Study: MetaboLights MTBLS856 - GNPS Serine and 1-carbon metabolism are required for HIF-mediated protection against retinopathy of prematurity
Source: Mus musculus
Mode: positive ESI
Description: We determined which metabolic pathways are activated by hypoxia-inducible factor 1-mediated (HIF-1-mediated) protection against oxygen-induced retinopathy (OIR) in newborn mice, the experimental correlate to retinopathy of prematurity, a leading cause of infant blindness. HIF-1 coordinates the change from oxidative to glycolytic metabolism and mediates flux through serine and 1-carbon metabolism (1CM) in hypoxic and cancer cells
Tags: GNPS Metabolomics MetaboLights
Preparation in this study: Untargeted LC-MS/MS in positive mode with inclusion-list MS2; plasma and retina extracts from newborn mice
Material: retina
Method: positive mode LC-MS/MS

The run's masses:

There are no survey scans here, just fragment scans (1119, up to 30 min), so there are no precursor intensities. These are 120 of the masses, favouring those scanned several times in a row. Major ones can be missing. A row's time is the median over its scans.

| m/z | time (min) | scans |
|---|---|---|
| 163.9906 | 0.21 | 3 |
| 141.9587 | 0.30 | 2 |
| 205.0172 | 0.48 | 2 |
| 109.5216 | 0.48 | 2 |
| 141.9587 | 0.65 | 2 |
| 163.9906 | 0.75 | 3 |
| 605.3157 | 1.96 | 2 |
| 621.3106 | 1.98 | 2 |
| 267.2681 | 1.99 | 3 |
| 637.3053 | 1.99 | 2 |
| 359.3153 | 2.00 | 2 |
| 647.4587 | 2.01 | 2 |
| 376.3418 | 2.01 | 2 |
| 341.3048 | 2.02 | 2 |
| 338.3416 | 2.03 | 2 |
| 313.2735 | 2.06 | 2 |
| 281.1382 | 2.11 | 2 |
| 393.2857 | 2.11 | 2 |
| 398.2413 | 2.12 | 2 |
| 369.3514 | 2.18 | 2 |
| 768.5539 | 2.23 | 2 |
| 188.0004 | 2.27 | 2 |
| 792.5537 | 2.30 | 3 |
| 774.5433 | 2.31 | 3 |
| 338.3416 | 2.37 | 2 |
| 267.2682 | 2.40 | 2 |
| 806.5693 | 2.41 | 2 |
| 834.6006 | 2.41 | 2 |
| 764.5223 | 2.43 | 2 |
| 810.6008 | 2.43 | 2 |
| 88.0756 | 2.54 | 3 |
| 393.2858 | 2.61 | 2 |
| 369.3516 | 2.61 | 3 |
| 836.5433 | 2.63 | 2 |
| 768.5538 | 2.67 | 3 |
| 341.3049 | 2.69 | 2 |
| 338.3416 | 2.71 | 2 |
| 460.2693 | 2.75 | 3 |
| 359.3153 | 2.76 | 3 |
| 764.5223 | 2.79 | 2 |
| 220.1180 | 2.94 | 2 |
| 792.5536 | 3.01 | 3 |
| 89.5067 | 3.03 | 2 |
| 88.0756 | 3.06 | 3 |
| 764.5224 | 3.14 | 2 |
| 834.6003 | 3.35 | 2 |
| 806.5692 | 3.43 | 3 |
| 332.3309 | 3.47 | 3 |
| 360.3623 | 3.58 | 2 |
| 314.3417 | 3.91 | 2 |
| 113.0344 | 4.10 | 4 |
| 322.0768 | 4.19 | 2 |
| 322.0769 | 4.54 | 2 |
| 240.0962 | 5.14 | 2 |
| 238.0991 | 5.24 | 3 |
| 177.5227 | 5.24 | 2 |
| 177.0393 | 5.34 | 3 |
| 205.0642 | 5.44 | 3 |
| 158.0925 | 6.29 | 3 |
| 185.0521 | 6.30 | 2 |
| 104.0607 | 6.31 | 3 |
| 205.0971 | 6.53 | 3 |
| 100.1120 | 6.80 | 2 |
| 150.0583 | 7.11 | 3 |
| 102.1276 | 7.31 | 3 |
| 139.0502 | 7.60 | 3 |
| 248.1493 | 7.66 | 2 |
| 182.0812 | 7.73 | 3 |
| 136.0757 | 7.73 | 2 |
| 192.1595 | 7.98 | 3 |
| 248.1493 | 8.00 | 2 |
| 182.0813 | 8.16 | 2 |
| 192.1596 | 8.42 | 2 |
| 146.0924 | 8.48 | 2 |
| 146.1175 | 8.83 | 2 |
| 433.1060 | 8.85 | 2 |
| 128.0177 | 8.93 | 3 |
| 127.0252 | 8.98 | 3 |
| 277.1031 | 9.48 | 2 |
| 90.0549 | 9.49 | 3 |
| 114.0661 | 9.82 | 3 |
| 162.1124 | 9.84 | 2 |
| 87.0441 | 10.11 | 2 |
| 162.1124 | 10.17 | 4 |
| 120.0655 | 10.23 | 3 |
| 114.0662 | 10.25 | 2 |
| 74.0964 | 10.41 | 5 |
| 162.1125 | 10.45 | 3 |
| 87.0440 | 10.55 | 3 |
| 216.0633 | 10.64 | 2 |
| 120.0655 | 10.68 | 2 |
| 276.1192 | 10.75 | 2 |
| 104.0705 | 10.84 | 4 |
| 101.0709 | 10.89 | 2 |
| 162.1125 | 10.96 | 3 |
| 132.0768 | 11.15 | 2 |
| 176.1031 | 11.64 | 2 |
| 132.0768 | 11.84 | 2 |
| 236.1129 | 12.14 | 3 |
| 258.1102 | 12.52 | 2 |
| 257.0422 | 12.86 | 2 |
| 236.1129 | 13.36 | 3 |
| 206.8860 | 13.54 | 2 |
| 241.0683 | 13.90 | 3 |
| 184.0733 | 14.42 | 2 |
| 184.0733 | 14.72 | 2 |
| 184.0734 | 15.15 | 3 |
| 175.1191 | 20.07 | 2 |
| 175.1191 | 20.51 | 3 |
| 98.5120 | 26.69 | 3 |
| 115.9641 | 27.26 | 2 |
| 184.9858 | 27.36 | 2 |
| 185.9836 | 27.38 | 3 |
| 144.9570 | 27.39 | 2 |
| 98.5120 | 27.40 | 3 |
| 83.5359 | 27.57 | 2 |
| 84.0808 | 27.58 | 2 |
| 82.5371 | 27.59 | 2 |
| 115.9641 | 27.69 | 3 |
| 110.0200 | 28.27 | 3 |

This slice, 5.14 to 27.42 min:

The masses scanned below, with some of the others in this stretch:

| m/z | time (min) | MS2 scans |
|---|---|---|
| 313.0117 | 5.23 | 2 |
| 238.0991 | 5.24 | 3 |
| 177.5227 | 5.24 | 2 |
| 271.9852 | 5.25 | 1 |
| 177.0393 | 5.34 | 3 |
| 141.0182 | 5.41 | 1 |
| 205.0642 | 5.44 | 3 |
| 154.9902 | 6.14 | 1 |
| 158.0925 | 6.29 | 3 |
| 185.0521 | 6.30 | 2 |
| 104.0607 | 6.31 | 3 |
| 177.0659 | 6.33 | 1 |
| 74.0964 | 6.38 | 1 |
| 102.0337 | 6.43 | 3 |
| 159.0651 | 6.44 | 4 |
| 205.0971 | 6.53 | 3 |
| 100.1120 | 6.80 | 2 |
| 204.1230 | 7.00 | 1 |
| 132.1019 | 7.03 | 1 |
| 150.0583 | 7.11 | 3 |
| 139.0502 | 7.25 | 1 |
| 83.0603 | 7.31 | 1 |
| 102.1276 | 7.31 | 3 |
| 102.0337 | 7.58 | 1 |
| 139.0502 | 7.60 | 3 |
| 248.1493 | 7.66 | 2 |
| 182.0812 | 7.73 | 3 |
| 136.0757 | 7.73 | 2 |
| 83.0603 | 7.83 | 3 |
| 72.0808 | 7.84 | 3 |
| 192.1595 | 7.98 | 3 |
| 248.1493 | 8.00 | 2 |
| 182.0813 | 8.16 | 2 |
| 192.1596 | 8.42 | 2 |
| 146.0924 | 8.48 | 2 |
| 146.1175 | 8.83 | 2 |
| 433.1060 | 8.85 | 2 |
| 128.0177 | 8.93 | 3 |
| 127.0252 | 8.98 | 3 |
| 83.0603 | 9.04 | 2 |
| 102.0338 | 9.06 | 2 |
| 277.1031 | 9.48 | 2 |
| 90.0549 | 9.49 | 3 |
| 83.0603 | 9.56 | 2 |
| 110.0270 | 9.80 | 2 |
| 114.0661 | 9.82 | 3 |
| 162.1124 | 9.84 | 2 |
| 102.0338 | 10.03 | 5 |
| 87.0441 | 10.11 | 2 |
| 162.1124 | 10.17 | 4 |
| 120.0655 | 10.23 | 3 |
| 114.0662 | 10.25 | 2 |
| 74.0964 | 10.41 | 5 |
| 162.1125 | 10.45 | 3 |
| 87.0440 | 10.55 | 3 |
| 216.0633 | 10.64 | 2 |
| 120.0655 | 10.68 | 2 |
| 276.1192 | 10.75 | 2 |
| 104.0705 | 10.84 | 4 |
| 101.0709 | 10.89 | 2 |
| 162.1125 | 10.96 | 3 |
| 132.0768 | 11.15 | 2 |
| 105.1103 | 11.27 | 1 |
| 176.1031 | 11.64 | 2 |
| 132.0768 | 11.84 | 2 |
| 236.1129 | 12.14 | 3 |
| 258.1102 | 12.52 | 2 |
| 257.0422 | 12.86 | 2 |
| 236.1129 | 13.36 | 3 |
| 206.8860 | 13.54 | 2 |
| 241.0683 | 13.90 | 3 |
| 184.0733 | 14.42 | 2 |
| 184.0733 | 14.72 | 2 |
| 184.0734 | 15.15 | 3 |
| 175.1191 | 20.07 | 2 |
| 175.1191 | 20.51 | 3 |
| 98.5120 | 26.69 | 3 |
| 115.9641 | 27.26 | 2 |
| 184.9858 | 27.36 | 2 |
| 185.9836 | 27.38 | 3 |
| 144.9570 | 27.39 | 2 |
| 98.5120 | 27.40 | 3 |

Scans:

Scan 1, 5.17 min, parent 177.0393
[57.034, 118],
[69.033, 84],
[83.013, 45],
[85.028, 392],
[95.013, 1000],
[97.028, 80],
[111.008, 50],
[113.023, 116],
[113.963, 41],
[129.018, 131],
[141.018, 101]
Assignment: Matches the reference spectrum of Ascorbic acid. Formula C6H8O6, ion [M+H]+, structure OC1=C(O)C(=O)OC1C(O)CO. Ambiguous: OCC(O)c1oc(O)c(O)c1O fits too. (Dihydrofurans).
Peaks: 57.034: C3H5O+; 69.033: C4H5O+; 83.013: C4H3O2+ (loss of C2H6O4); 85.028: C4H5O2+ (loss of C2H4O4); 95.013: C5H3O2+; 97.028: C5H5O2+ (loss of CH4O4); 111.008: C5H3O3+; 113.023: C5H5O3+ (loss of CH2O2 + H2O); 129.018: C5H5O4+ (loss of CH4O2); 141.018: C6H5O4+ (loss of 2 H2O)

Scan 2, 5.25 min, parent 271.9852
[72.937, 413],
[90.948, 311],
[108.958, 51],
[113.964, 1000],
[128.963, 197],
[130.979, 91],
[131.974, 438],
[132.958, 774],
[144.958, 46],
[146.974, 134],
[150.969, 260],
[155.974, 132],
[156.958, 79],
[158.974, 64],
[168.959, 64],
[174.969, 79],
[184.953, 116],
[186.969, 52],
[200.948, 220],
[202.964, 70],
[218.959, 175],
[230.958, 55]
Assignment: Likely inorganic or metal-containing ion. (p = 0.65)

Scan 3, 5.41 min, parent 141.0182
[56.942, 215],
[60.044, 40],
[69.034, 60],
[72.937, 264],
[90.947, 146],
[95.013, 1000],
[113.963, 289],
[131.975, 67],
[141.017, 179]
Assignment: This mass peaks at the same time as that of scan 1, and together they fit one molecule, C6H8O6, as [M+H]+ there and [M+H-2H2O]+ here. Going by this scan only: Tentatively 2-(furan-2-yl)-2-oxoacetic acid, O=C(O)C(=O)c1ccco1 (C6H4O4, [M+H]+). (p = 0.52). Class: Furans.
Chance of each structure for C6H4O4 [M+H]+: 2-(furan-2-yl)-2-oxoacetic acid, O=C(O)C(=O)c1ccco1, p=0.52; 2,5-dioxohex-3-ynoic acid, CC(=O)C#CC(=O)C(=O)O, p=0.07; something else, p=0.41
Peaks: 69.034: C4H5O+ (loss of C2O3); 95.013: C5H3O2+ (loss of CH2O2); 141.017: C6H5O4+ precursor

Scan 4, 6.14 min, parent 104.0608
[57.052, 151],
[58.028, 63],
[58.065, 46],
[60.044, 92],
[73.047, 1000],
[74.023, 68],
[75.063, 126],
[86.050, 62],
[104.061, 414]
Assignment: Likely siloxane background ion. (p = 0.95)

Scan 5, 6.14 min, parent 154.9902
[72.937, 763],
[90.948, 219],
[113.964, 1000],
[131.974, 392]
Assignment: Likely inorganic or metal-containing ion. (p = 0.80)

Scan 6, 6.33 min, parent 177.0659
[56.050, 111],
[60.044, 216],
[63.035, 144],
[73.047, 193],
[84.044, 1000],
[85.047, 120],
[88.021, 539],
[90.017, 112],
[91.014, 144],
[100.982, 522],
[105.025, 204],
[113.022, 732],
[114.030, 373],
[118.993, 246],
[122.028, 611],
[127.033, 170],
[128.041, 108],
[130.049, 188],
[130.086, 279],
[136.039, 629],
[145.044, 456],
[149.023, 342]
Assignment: Small ions: 84.044 C4H6NO+, 56.050 C3H6N+.

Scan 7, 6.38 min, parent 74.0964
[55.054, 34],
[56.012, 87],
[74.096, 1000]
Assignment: Ion formula C4H12N+; adduct and structure open. This scan alone may not settle the call.

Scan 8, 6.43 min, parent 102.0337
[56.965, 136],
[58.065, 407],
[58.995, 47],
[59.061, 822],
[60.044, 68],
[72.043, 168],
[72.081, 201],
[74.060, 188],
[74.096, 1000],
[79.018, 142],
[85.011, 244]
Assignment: No confident match or formula.

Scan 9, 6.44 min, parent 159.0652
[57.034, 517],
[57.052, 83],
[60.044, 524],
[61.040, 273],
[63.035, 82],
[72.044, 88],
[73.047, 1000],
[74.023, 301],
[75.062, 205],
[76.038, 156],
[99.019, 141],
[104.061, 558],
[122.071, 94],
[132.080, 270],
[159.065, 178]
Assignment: Best ion formula, uncertain: C7H11O4+. Much of the strong signal is not assigned to this ion.

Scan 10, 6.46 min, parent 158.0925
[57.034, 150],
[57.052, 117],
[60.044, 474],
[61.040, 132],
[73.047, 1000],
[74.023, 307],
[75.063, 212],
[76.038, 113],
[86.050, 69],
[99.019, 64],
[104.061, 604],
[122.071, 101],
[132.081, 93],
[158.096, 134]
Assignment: Losses from the precursor: 2 H2O to 122.071, 3 H2O to 104.061. Small ions: 99.019 C3H3N2O2+, 57.034 C3H5O+.

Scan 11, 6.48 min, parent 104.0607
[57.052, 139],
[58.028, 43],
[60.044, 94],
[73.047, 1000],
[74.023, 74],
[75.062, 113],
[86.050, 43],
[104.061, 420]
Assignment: Likely siloxane background ion. (p = 0.95)

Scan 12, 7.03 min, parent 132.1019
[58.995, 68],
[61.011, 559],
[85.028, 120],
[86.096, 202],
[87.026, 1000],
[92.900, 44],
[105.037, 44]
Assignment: Ion C6H14NO2+, likely [M+H]+ of C6H13NO2; structure open. Much of the strong signal is not assigned to this ion.

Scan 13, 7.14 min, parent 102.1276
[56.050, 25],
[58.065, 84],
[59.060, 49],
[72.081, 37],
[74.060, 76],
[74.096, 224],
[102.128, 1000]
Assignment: Likely Triethylamine, CCN(CC)CC (C6H15N, [M+H]+). (p = 0.75). Class: Organonitrogen compounds.
Chance of each structure for C6H15N [M+H]+: Triethylamine, CCN(CC)CC, p=0.75; something else, p=0.25
Peaks: 58.065: C3H8N+ (loss of C3H8); 72.081: C4H10N+ (loss of C2H6); 74.096: C4H12N+ (loss of C2H4); 102.128: C6H16N+ precursor

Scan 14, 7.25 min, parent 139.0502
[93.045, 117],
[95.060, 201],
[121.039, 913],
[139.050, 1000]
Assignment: Likely Urocanic acid, O=C(O)C=Cc1cnc[nH]1 (C6H6N2O2, [M+H]+). (p = 0.81). Class: Azoles.
Chance of each structure for C6H6N2O2 [M+H]+: Urocanic acid, O=C(O)C=Cc1cnc[nH]1, p=0.81; something else, p=0.19
Peaks: 93.045: C5H5N2+ (loss of CH2O2); 95.060: C5H7N2+ (loss of CO2); 121.039: C6H5N2O+ (loss of H2O); 139.050: C6H7N2O2+ precursor

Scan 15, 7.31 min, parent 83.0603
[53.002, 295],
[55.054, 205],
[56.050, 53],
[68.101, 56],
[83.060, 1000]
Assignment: Ion C4H7N2+, likely [M+H]+ of C4H6N2; structure open.

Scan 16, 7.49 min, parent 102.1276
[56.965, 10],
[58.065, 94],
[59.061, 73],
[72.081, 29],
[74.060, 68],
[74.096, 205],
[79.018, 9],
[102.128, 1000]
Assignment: Likely Triethylamine, CCN(CC)CC (C6H15N, [M+H]+). (p = 0.74). Class: Organonitrogen compounds.
Chance of each structure for C6H15N [M+H]+: Triethylamine, CCN(CC)CC, p=0.74; something else, p=0.26
Peaks: 58.065: C3H8N+ (loss of C3H8); 72.081: C4H10N+ (loss of C2H6); 74.096: C4H12N+ (loss of C2H4); 102.128: C6H16N+ precursor

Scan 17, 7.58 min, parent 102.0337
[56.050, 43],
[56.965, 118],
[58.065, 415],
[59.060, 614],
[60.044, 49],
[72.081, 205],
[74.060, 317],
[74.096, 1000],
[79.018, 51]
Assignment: Not annotated.

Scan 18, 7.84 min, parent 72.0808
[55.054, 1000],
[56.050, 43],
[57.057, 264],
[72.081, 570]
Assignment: Ion formula C4H10N+; adduct and structure open. (p = 1.00).
Peaks: 55.054: C4H7+ (loss of NH3); 56.050: C3H6N+ (loss of CH4); 72.081: C4H10N+ precursor

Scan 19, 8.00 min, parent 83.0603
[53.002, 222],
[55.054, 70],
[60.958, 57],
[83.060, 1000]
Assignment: Ion formula C4H7N2+; adduct and structure open.

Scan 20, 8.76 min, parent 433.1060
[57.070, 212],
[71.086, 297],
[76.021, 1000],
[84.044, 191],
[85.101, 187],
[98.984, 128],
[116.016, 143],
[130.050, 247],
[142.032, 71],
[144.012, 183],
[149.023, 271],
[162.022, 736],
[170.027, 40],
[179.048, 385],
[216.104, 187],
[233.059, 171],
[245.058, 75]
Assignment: Tentative formulas, best first: C20H21N2O7S+ 0.45. Small ions: 130.050 C5H8NO3+, 85.101 C6H13+, 84.044 C4H6NO+, 71.086 C5H11+, 57.070 C4H9+.

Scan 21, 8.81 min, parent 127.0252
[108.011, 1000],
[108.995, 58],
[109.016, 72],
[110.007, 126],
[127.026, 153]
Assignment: Ion C2H8NO3S+, likely [M+H]+ of C2H7NO3S; structure open. What was isolated is the M+1 isotope of that ion. (p = 0.86)

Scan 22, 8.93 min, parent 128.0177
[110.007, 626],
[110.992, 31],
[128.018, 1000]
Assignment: Best ion formula, uncertain: C2H7FNO2S+. (p = 0.58).
Chance of each structure for C2H6FNO2S [M+H]+: 2-aminoethanesulfonyl fluoride, NCCS(=O)(=O)F, p=0.33; something else, p=0.67
Peaks: 110.007: C2H5FNOS+ (loss of H2O); 110.992: C2H4FO2S+ (loss of NH3); 128.018: C2H7FNO2S+ precursor

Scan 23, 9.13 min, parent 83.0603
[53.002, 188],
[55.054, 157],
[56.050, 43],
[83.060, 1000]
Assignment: Ion C4H7N2+, likely [M+H]+ of C4H6N2; structure open.

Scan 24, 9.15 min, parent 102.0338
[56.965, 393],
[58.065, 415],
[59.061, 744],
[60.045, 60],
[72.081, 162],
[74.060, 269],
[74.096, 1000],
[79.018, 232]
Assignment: No annotation.

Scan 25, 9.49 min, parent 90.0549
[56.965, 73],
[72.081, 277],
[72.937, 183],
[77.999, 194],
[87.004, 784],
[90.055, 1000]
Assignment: Ion formula C3H8NO2+; adduct and structure open. This scan alone may not settle the call.

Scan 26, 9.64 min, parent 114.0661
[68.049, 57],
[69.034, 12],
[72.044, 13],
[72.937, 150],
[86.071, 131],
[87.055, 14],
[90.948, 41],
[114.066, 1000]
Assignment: Likely Creatinine, CN1CC(=O)NC1=N (C4H7N3O, [M+H]+).

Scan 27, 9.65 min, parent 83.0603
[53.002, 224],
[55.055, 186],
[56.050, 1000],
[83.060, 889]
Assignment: Ion C4H7N2+, likely [M+H]+ of C4H6N2; structure open. This scan alone may not settle the call. (p = 0.91).
Chance of each structure for C4H6N2 [M+H]+: Fomepizole, Cc1cn[nH]c1, p=0.28; 4-methylimidazole, Cc1cnc[nH]1, p=0.06; 1-Methylimidazole, Cn1ccnc1, p=0.04; something else, p=0.62
Peaks: 56.050: C3H6N+ (loss of HCN); 83.060: C4H7N2+ precursor

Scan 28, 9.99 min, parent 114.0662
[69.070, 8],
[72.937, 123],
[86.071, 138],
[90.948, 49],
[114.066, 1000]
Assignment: Ion formula C4H8N3O+; adduct and structure open. This scan alone may not settle the call.

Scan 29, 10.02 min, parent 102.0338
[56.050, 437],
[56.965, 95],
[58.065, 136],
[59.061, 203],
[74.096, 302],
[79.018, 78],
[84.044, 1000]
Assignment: Unknown.

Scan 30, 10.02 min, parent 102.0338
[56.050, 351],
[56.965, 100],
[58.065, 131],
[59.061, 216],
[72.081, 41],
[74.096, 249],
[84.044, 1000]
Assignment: No confident match or formula.

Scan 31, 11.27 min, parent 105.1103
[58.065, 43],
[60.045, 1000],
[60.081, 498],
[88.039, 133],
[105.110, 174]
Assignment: Best ion formula, uncertain: C5H14NO+. What was isolated is the M+1 isotope of that ion. (p = 0.80)

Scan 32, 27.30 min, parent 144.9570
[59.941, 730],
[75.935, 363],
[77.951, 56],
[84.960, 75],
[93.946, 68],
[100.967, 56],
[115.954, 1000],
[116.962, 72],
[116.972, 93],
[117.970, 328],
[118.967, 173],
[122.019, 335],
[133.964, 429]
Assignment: Likely inorganic or metal-containing ion. (p = 0.80)

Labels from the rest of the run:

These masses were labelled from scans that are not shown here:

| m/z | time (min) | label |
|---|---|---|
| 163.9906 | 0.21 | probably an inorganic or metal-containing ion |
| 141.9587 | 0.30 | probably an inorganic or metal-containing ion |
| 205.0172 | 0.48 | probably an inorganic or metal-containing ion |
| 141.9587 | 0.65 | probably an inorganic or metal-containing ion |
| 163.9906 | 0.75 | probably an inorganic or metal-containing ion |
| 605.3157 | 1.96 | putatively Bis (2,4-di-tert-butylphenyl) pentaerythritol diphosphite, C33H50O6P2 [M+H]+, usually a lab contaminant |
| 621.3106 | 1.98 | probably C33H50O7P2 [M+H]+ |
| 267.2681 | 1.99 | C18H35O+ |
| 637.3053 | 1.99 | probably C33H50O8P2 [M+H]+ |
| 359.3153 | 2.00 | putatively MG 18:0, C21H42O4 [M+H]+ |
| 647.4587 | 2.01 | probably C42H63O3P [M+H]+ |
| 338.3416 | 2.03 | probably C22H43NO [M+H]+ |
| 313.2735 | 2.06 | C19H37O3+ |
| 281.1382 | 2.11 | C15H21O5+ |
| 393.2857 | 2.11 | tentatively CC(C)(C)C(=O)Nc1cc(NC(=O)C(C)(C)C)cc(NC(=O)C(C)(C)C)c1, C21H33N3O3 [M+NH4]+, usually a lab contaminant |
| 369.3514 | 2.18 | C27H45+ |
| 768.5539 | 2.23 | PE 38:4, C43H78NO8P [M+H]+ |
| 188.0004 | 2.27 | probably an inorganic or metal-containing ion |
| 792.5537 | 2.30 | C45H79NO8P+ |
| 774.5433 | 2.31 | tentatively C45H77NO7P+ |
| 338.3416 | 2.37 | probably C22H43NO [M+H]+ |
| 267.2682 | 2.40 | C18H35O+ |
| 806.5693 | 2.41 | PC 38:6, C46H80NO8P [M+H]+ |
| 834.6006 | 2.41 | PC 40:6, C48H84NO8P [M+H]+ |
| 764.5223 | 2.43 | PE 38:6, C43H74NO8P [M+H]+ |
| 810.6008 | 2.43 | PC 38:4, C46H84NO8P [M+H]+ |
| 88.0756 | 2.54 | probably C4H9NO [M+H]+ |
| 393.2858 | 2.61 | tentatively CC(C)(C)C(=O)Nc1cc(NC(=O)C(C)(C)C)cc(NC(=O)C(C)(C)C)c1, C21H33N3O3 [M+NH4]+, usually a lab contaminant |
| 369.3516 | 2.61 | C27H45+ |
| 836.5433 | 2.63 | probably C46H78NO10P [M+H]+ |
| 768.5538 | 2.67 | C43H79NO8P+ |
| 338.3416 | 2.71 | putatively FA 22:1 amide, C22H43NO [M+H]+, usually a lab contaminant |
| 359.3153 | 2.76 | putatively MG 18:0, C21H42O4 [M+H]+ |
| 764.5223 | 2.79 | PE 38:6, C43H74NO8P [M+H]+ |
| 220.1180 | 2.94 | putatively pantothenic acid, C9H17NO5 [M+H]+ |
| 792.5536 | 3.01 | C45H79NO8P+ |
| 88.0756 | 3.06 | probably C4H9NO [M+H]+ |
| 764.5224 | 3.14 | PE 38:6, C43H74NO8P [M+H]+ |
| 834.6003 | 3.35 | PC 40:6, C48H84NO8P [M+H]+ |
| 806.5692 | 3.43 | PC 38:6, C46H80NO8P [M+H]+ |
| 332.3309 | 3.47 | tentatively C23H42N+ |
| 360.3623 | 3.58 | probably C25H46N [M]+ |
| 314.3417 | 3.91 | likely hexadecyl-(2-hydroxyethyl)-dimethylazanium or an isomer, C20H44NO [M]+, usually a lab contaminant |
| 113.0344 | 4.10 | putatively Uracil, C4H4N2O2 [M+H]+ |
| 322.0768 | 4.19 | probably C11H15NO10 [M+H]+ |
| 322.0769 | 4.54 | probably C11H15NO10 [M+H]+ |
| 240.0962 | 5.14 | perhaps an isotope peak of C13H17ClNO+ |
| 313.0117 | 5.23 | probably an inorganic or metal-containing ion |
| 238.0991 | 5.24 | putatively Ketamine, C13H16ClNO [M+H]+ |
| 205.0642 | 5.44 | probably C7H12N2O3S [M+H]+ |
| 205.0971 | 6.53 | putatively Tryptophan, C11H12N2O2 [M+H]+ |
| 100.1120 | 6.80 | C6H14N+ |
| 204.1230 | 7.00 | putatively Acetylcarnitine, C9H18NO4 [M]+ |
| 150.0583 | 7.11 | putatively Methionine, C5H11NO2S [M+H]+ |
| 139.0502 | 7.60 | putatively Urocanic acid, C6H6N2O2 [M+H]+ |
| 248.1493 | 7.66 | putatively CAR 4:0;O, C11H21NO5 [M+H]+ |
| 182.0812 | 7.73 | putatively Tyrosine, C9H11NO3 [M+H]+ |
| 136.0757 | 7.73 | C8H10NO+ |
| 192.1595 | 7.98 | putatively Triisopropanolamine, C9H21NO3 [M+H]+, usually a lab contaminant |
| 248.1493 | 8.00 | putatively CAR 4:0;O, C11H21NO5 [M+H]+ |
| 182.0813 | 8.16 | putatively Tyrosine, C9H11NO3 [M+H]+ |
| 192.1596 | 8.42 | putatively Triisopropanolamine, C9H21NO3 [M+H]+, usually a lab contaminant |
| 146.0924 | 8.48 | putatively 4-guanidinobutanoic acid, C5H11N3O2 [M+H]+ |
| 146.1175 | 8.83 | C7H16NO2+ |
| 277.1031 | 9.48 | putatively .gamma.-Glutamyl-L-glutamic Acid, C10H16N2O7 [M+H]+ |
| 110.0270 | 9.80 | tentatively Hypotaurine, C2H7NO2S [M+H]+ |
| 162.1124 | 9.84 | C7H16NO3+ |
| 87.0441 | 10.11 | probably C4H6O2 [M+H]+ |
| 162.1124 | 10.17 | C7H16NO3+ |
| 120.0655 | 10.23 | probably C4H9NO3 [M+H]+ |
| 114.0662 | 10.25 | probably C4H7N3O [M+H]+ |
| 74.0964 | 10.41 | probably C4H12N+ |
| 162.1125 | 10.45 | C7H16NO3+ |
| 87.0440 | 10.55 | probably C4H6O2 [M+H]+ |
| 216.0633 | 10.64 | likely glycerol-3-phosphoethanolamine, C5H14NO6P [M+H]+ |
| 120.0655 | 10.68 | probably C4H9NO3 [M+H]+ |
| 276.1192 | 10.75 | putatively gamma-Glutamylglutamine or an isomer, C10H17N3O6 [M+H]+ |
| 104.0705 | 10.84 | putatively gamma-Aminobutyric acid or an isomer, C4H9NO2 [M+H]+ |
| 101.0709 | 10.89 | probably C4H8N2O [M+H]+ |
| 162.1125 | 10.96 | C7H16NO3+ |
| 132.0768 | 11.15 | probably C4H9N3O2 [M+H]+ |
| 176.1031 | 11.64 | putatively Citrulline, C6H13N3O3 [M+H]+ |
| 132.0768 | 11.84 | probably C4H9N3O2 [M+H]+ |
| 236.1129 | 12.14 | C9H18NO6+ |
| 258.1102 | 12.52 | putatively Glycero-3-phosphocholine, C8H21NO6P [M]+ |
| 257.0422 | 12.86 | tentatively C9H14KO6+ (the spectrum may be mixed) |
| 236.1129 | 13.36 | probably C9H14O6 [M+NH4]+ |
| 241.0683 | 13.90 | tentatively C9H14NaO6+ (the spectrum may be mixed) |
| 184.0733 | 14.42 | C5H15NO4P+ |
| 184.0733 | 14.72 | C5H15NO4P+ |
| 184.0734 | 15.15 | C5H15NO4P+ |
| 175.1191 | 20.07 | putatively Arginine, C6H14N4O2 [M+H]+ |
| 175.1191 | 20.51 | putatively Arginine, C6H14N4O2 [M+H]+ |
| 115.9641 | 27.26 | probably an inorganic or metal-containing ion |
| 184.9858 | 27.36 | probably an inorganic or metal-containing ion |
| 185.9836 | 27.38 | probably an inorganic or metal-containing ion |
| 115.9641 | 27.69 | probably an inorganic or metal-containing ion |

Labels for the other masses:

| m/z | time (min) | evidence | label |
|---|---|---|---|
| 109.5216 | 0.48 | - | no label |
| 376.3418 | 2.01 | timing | probably [M+NH4]+ of the molecule that gives 359.3153 (putatively MG 18:0) |
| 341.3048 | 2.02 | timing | probably [M+H-H2O]+ of the molecule that gives 359.3153 (putatively MG 18:0) |
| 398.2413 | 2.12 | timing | probably [M+Na]+ of the molecule that gives 393.2857 (C21H33N3O3), usually a lab contaminant |
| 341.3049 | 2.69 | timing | probably [M+H-H2O]+ of the molecule that gives 359.3153 (putatively MG 18:0) |
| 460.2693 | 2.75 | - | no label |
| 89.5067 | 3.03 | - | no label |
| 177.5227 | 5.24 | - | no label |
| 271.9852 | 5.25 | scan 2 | probably an inorganic or metal-containing ion |
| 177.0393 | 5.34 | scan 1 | putatively Ascorbic acid or an isomer, C6H8O6 [M+H]+ |
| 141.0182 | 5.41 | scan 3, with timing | tentatively 2-(furan-2-yl)-2-oxoacetic acid, C6H4O4 [M+H]+, though it may just be [M+H-2H2O]+ of the molecule that gives 177.0393 (putatively Ascorbic acid or an isomer) |
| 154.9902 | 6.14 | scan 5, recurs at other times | probably an inorganic or metal-containing ion (perhaps background, or a peak's tail) |
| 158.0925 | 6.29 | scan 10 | no label |
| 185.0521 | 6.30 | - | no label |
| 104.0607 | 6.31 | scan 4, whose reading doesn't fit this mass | no label |
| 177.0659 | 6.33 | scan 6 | no label |
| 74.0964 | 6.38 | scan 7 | probably C4H12N+ |
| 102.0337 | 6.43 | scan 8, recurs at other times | no label (perhaps background, or a peak's tail) |
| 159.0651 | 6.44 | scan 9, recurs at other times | tentatively C7H11O4+ (the spectrum may be mixed) (perhaps background, or a peak's tail) |
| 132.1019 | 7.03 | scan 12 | probably C6H13NO2 [M+H]+ (the spectrum may be mixed) |
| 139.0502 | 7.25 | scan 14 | likely Urocanic acid, C6H6N2O2 [M+H]+ |
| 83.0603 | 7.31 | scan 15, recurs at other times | probably C4H6N2 [M+H]+ (perhaps background, or a peak's tail) |
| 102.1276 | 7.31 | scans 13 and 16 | likely Triethylamine, C6H15N [M+H]+, usually a lab contaminant |
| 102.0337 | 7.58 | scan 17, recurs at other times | no label (perhaps background, or a peak's tail) |
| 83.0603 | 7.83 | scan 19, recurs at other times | probably C4H7N2+ (perhaps background, or a peak's tail) |
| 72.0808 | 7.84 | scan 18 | C4H10N+ |
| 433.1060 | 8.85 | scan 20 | no label |
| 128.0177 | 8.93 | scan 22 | tentatively C2H7FNO2S+ |
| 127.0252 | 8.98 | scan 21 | perhaps an isotope peak of C2H8NO3S+ |
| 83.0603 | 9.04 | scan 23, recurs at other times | probably C4H6N2 [M+H]+ (perhaps background, or a peak's tail) |
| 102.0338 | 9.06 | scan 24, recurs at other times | no label (perhaps background, or a peak's tail) |
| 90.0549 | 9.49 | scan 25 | probably C3H8NO2+ |
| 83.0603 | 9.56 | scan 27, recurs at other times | probably C4H6N2 [M+H]+ (perhaps background, or a peak's tail) |
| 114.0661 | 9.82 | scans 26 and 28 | likely Creatinine, C4H7N3O [M+H]+ |
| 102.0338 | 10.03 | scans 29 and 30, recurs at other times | no label (perhaps background, or a peak's tail) |
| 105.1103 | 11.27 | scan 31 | perhaps an isotope peak of C5H14NO+ |
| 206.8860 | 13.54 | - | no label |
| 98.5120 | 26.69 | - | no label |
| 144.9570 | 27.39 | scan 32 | probably an inorganic or metal-containing ion |
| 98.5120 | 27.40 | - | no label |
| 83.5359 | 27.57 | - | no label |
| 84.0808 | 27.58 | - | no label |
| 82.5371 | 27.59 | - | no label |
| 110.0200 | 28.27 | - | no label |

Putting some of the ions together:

- At 2.00 min, 3 masses probably come from one molecule, putatively MG 18:0 (C21H42O4): 359.3153 [M+H]+, 376.3418 [M+NH4]+ and 341.3048 [M+H-H2O]+.
- At 2.11 min, 2 masses probably come from one molecule, tentatively CC(C)(C)C(=O)Nc1cc(NC(=O)C(C)(C)C)cc(NC(=O)C(C)(C)C)c1 (C21H33N3O3), usually a lab contaminant: 393.2857 [M+NH4]+ and 398.2413 [M+Na]+.
- At 2.76 min, 2 masses probably come from one molecule, putatively MG 18:0 (C21H42O4): 359.3153 [M+H]+ and 341.3049 [M+H-H2O]+.